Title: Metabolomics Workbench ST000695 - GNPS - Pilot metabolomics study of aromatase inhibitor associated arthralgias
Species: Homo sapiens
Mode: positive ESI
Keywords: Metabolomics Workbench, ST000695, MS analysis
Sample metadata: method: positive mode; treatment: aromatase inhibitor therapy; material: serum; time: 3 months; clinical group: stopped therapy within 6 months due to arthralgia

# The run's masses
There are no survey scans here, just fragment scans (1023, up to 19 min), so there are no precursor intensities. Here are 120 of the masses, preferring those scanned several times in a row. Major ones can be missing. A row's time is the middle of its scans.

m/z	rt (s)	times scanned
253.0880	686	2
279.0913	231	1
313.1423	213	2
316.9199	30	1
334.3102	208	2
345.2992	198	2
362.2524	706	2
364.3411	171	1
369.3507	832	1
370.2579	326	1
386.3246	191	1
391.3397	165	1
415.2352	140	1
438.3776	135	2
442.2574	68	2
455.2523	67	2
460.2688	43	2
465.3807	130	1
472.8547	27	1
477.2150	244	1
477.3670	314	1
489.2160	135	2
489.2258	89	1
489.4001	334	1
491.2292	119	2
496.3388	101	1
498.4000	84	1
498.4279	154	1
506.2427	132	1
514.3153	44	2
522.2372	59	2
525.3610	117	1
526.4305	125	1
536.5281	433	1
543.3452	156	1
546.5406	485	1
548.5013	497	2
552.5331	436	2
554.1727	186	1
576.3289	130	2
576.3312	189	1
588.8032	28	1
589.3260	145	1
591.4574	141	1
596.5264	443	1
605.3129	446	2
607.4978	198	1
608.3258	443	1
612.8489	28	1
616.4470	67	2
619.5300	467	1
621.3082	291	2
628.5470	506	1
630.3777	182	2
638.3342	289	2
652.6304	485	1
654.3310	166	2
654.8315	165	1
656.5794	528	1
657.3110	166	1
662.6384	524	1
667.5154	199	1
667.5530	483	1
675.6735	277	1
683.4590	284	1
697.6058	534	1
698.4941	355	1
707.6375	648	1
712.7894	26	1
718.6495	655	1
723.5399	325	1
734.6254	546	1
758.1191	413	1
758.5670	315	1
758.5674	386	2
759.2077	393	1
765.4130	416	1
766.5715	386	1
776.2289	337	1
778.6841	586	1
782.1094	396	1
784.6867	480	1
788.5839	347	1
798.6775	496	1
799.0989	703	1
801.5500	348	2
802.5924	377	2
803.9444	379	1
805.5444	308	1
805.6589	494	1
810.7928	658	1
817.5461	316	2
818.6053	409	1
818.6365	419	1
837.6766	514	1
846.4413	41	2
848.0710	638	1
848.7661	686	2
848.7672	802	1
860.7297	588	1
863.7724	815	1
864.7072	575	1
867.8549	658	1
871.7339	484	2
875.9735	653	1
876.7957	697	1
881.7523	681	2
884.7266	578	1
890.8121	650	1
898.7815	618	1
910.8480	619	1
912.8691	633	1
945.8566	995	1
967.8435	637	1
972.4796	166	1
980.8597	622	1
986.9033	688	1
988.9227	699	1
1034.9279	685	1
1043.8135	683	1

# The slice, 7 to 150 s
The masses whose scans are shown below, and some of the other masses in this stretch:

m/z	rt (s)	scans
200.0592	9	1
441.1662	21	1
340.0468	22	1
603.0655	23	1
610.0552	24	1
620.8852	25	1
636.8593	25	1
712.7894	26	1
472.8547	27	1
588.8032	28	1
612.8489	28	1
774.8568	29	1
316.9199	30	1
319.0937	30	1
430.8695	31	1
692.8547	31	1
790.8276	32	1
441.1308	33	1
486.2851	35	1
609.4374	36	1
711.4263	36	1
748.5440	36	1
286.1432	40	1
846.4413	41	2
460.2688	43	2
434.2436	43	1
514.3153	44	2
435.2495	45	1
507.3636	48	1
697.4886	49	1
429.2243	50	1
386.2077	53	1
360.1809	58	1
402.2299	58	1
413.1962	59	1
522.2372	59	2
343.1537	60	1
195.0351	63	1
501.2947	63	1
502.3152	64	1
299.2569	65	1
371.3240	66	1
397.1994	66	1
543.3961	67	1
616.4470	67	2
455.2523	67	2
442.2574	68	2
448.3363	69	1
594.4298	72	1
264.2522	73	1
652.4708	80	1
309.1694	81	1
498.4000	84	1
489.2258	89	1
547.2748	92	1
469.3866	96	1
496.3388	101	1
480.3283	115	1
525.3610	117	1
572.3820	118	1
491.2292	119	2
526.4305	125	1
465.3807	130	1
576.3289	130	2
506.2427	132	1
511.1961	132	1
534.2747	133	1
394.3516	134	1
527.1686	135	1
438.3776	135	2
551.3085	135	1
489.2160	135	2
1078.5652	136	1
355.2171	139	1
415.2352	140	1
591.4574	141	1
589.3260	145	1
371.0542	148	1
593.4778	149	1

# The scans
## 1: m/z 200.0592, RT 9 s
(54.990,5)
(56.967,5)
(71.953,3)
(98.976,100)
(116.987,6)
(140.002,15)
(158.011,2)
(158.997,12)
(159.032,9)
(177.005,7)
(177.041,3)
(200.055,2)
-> Reads as calcium adduct ion (CaC7H14NO3+). Estimated probability 0.58.

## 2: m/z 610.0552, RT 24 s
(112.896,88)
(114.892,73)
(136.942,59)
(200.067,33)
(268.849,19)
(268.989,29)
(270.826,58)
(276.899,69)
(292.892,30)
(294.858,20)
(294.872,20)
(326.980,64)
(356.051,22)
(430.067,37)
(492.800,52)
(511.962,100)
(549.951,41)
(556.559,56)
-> Reads as inorganic or metal-containing ion. Estimated probability 0.65.

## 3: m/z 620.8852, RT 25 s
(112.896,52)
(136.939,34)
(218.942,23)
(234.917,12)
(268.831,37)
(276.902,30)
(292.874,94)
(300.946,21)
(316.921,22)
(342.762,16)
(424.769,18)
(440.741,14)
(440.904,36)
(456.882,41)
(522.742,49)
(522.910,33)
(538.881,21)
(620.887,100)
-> Reads as inorganic or metal-containing ion. Estimated probability 0.80.

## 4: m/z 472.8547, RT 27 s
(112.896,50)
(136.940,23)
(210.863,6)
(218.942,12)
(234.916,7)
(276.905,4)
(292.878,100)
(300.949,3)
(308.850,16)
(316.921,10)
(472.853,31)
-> Reads as inorganic or metal-containing ion. Estimated probability 0.80.

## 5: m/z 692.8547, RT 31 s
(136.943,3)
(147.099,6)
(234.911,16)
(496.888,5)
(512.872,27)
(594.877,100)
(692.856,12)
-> Reads as inorganic or metal-containing ion. Estimated probability 0.65.

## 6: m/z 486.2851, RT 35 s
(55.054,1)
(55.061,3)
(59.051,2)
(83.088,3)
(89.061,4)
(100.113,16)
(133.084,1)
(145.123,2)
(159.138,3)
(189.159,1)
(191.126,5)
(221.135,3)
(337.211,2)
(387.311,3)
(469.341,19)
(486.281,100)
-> Small ions: 159.138 C9H19O2+, 145.123 C8H17O2+, 100.113 C6H14N+.

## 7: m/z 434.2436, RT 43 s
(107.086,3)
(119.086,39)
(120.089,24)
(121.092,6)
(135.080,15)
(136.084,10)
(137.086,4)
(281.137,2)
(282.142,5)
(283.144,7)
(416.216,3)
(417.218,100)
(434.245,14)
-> Best ion formula, uncertain: C26H32N3O3+. A better scan would help confirm this. Estimated probability 0.66.
Fragment ions: 119.086 = C9H11+; 135.080 = C9H11O+; 283.144 = C17H19N2O2+; 417.218 = C26H29N2O3+; 434.245 = precursor

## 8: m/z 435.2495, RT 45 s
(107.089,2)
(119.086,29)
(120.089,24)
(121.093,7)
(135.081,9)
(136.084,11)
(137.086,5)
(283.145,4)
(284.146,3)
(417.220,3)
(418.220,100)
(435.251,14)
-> Small ions: 135.081 C9H11O+, 119.086 C9H11+.

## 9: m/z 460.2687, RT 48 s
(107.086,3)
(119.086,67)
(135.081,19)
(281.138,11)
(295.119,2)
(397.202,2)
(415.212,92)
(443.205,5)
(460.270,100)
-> Best ion formula, uncertain: C26H38NO6+. Estimated probability 0.59.
Fragment ions: 119.086 = C9H11+; 135.081 = C9H11O+; 281.138 = C15H21O5+; 415.212 = C24H31O6+; 460.270 = precursor

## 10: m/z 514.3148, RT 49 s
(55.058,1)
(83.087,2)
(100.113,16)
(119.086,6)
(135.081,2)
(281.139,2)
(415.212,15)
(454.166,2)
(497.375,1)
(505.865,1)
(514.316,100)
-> Candidate ion formulas, none certain: C30H44NO6+, score 0.56. If C30H44NO6+: assigned product ions: 415.212 C24H31O6+, 281.139 C15H21O5+, 135.081 C9H11O+, 119.086 C9H11+, 100.113 C6H14N+.

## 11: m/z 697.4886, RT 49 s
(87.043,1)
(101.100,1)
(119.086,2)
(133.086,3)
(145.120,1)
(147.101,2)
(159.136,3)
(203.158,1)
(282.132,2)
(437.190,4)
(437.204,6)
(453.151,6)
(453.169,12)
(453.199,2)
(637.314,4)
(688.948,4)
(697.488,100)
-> Small ions: 133.086 C6H13O3+, 119.086 C9H11+. Often a marker: 133.086 (polyethylene glycol unit); isomers are possible.

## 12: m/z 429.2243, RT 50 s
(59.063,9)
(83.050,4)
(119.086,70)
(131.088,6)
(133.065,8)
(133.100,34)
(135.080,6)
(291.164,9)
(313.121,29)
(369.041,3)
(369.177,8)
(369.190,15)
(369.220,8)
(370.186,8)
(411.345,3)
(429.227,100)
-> The ion is C25H33O6+. A better scan would help confirm this. Estimated probability 0.95.
Fragment ions: 83.050 = C5H7O+; 119.086 = C9H11+; 133.065 = C9H9O+; 135.080 = C9H11O+; 313.121 = C22H17O2+; 429.227 = precursor

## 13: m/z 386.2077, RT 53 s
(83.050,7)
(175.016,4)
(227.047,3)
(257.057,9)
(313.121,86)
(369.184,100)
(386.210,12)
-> Best ion formula, uncertain: C19H33NO5P+. Estimated probability 0.57.
Fragment ions: 83.050 = C5H7O+; 175.016 = C6H8O4P+; 257.057 = C11H14O5P+; 313.121 = C15H22O5P+; 369.184 = C19H30O5P+; 386.210 = precursor

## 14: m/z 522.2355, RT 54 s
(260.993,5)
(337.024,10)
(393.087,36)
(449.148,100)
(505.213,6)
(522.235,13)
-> No confident match or formula.

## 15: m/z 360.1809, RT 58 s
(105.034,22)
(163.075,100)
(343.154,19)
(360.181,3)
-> [M+NH4]+ of C20H22O5; a weak lead is Di(propylene glycol) dibenzoate, CC(COCC(C)OC(=O)c1ccccc1)OC(=O)c1ccccc1 or something close to it. Estimated probability 0.58.
Fragment ions: 105.034 = C7H5O+; 163.075 = C10H11O2+; 343.154 = C20H23O5+; 360.181 = precursor
Possible structures for C20H22O5 [M+NH4]+ (probability): 40% Di(propylene glycol) dibenzoate, CC(COCC(C)OC(=O)c1ccccc1)OC(=O)c1ccccc1; 8% 3-(3-benzoyloxypropoxy)propyl benzoate, O=C(OCCCOCCCOC(=O)c1ccccc1)c1ccccc1; 4% 2-(2-benzoyloxypropoxy)propyl benzoate, CC(COC(=O)c1ccccc1)OCC(C)OC(=O)c1ccccc1; 3% 2-(1-benzoyloxypropan-2-yloxy)propyl benzoate, CC(COC(=O)c1ccccc1)OC(C)COC(=O)c1ccccc1; 45% none of these

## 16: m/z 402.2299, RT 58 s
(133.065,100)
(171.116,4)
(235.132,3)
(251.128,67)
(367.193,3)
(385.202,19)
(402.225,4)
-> Candidate ion formulas, none certain: C20H36NO5S+, score 0.36.

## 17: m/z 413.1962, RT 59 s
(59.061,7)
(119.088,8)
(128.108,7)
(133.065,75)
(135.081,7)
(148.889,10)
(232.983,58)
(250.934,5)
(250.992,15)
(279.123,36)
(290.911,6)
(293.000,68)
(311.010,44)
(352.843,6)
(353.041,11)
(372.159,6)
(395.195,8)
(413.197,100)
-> Small ions: 135.081 C9H11O+, 128.108 C7H14NO+.

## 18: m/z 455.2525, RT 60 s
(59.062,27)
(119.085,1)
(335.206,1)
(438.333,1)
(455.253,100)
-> The ion is C26H35N2O5+. Another ion of the same compound would help confirm this.

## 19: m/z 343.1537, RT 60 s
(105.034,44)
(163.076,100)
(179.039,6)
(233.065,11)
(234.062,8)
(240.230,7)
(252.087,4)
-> Appears at about the same time as scan 15, and the two masses fit one molecule, C20H22O5, as [M+NH4]+ there and [M+H]+ here. [M+H]+ of C20H22O5; best candidate, uncertain: Di(propylene glycol) dibenzoate, CC(COCC(C)OC(=O)c1ccccc1)OC(=O)c1ccccc1. Estimated probability 0.67. Likely class: Benzene and substituted derivatives.
Fragment ions: 105.034 = C7H5O+; 163.076 = C10H11O2+
Possible structures for C20H22O5 [M+H]+ (probability): 67% Di(propylene glycol) dibenzoate, CC(COCC(C)OC(=O)c1ccccc1)OC(=O)c1ccccc1; 9% 2-(2-benzoyloxypropoxy)propyl benzoate, CC(COC(=O)c1ccccc1)OCC(C)OC(=O)c1ccccc1; 8% 3-(3-benzoyloxypropoxy)propyl benzoate, O=C(OCCCOCCCOC(=O)c1ccccc1)c1ccccc1; 8% 2-(1-benzoyloxypropan-2-yloxy)propyl benzoate, CC(COC(=O)c1ccccc1)OC(C)COC(=O)c1ccccc1; 8% none of these

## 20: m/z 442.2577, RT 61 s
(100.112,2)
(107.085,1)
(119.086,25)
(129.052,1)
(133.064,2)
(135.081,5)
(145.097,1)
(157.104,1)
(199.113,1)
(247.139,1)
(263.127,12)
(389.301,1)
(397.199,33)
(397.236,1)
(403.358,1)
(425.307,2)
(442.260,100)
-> Best ion formula, uncertain: C26H36NO5+. Estimated probability 0.56.
Fragment ions: 100.112 = C6H14N+; 119.086 = C9H11+; 135.081 = C9H11O+; 263.127 = C15H19O4+; 397.199 = C24H29O5+; 442.260 = precursor

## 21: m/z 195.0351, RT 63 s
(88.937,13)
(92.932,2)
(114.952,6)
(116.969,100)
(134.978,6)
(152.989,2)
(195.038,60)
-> Reads as inorganic or metal-containing ion. Estimated probability 0.80.

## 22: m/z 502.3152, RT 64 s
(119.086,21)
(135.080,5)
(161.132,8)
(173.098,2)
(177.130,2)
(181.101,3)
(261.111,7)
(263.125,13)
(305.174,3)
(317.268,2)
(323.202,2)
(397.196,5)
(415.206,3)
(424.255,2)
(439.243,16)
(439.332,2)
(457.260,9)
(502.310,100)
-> Losses from the precursor: C2H7N to 457.260. Small ions: 161.132 C12H17+, 119.086 C9H11+.

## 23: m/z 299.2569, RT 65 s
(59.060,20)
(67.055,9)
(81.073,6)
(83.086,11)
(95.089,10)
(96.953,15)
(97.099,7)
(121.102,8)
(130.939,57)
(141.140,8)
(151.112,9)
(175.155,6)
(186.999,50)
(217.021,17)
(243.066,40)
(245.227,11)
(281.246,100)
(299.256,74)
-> The ion is C18H35O3+. A better scan would help confirm this.

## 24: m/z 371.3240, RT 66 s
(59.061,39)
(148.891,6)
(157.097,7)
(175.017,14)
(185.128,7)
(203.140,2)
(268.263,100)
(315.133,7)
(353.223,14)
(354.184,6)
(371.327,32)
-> Best ion formula, uncertain: C21H43N2O3+. Estimated probability 0.70.
Fragment ions: 157.097 = C7H13N2O2+; 185.128 = C9H17N2O2+; 268.263 = C17H34NO+; 371.327 = precursor

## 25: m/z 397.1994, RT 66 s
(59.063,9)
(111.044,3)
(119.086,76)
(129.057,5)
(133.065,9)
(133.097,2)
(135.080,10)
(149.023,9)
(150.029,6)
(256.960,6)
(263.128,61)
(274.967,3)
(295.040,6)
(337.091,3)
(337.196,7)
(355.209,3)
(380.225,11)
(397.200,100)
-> The ion is C24H29O5+. Estimated probability 0.94.
Fragment ions: 119.086 = C9H11+; 133.065 = C9H9O+; 135.080 = C9H11O+; 149.023 = C8H5O3+; 263.128 = C15H19O4+; 397.200 = precursor
Possible structures for C24H30O6 [M+H-H2O]+ (probability): 21% Dimethyldibenzylidene sorbitol, Cc1ccc(C2OC3COC(c4ccc(C)c(C)c4)OC3C(C(O)CO)O2)cc1C; 4% Cc1ccc(C)c(C2OC3COC(c4cc(C)ccc4C)OC3C(C(O)CO)O2)c1; 75% none of these

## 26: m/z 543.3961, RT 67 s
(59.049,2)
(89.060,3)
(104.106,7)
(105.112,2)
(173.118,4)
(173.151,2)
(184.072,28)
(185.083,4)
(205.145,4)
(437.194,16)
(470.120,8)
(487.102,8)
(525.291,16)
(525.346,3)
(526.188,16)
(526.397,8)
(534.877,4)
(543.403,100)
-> Small ions: 173.118 C9H17O3+, 89.060 C4H9O2+, 59.049 C3H7O+.

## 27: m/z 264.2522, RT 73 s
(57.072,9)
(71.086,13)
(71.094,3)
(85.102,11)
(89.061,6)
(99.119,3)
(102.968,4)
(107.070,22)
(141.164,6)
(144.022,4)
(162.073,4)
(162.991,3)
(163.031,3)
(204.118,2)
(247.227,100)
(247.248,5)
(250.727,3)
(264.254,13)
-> Best ion formula, uncertain: C14H34NO3+. Another ion of the same compound would help confirm this. Estimated probability 0.62.
Fragment ions: 71.086 = C5H11+; 107.070 = C4H11O3+; 141.164 = C10H21+; 247.227 = C14H31O3+; 264.254 = precursor

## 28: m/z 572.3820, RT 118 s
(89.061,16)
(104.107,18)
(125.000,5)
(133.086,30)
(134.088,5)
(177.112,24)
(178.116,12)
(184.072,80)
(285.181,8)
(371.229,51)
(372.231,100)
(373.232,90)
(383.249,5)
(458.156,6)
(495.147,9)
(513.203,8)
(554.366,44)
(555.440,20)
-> Small ions: 133.086 C6H13O3+, 104.107 C5H14NO+. Often a marker: 133.086 (polyethylene glycol unit), 104.107 (choline); isomers are possible.

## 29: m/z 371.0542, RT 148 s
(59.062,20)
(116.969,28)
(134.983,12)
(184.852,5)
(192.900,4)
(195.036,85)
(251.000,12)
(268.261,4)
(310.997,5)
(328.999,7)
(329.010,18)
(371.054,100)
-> Reads as metal adduct ion. A better scan would help confirm this. Estimated probability 0.74.

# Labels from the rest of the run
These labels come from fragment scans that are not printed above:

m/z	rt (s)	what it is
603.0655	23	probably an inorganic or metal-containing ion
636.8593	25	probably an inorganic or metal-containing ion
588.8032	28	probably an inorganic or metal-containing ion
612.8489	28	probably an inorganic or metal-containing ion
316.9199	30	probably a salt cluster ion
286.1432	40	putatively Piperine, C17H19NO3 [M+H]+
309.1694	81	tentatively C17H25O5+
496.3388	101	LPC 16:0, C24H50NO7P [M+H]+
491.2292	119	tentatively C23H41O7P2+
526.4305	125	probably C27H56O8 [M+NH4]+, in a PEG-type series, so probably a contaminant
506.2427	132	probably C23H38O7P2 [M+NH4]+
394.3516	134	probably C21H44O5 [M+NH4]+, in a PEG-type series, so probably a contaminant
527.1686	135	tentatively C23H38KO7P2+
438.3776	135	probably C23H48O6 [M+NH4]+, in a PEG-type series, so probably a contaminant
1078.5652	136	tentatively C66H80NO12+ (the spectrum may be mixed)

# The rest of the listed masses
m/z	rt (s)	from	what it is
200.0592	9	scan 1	probably a calcium adduct ion
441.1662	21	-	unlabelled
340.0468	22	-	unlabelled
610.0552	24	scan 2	probably an inorganic or metal-containing ion
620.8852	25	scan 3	probably an inorganic or metal-containing ion
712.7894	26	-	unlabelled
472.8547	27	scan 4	probably an inorganic or metal-containing ion
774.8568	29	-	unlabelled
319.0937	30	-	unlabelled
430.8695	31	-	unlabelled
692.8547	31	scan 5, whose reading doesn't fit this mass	unlabelled
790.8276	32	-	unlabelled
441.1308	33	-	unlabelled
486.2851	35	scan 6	unlabelled
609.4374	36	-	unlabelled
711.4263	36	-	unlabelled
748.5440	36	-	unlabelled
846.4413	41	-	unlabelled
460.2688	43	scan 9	tentatively C26H38NO6+
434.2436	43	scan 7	tentatively C26H32N3O3+
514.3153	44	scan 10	unlabelled
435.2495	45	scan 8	unlabelled
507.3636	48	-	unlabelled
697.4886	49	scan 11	unlabelled
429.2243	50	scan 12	probably C25H33O6+
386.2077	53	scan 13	tentatively C19H33NO5P+
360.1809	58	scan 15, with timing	probably [M+NH4]+ of the molecule that gives 343.1537 (tentatively Di(propylene glycol) dibenzoate), usually a lab contaminant
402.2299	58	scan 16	unlabelled
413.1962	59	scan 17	unlabelled
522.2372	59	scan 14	unlabelled
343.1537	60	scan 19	tentatively Di(propylene glycol) dibenzoate, C20H22O5 [M+H]+, usually a lab contaminant
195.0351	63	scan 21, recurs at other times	probably an inorganic or metal-containing ion (perhaps background, or a peak's tail)
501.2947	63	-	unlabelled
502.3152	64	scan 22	unlabelled
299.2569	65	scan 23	probably C18H35O3+
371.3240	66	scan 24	tentatively C21H43N2O3+
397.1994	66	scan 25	C24H29O5+
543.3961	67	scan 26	unlabelled
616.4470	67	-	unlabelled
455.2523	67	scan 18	probably C26H35N2O5+
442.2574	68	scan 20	tentatively C26H36NO5+
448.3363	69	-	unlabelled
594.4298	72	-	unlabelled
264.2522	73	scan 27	tentatively C14H34NO3+
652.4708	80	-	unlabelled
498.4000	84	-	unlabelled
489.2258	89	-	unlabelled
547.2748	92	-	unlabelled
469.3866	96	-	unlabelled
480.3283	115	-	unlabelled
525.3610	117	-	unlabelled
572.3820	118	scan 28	unlabelled
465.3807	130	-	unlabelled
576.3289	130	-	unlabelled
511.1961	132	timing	probably [M+Na]+ of the molecule that gives 506.2427 (C23H38O7P2)
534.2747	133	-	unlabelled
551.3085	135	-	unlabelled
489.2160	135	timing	probably [M+H]+ of the molecule that gives 506.2427 (C23H38O7P2)
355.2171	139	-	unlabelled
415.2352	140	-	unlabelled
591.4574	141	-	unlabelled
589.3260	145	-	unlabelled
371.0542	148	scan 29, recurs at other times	probably a metal adduct ion (perhaps background, or a peak's tail)
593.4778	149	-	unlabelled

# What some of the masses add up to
- At 60 s, 2 masses probably come from one molecule, tentatively Di(propylene glycol) dibenzoate (C20H22O5), usually a lab contaminant: 343.1537 [M+H]+ and 360.1809 [M+NH4]+.
- At 132 s, 3 masses probably come from one molecule, C23H38O7P2: 506.2427 [M+NH4]+, 489.2160 [M+H]+ and 511.1961 [M+Na]+.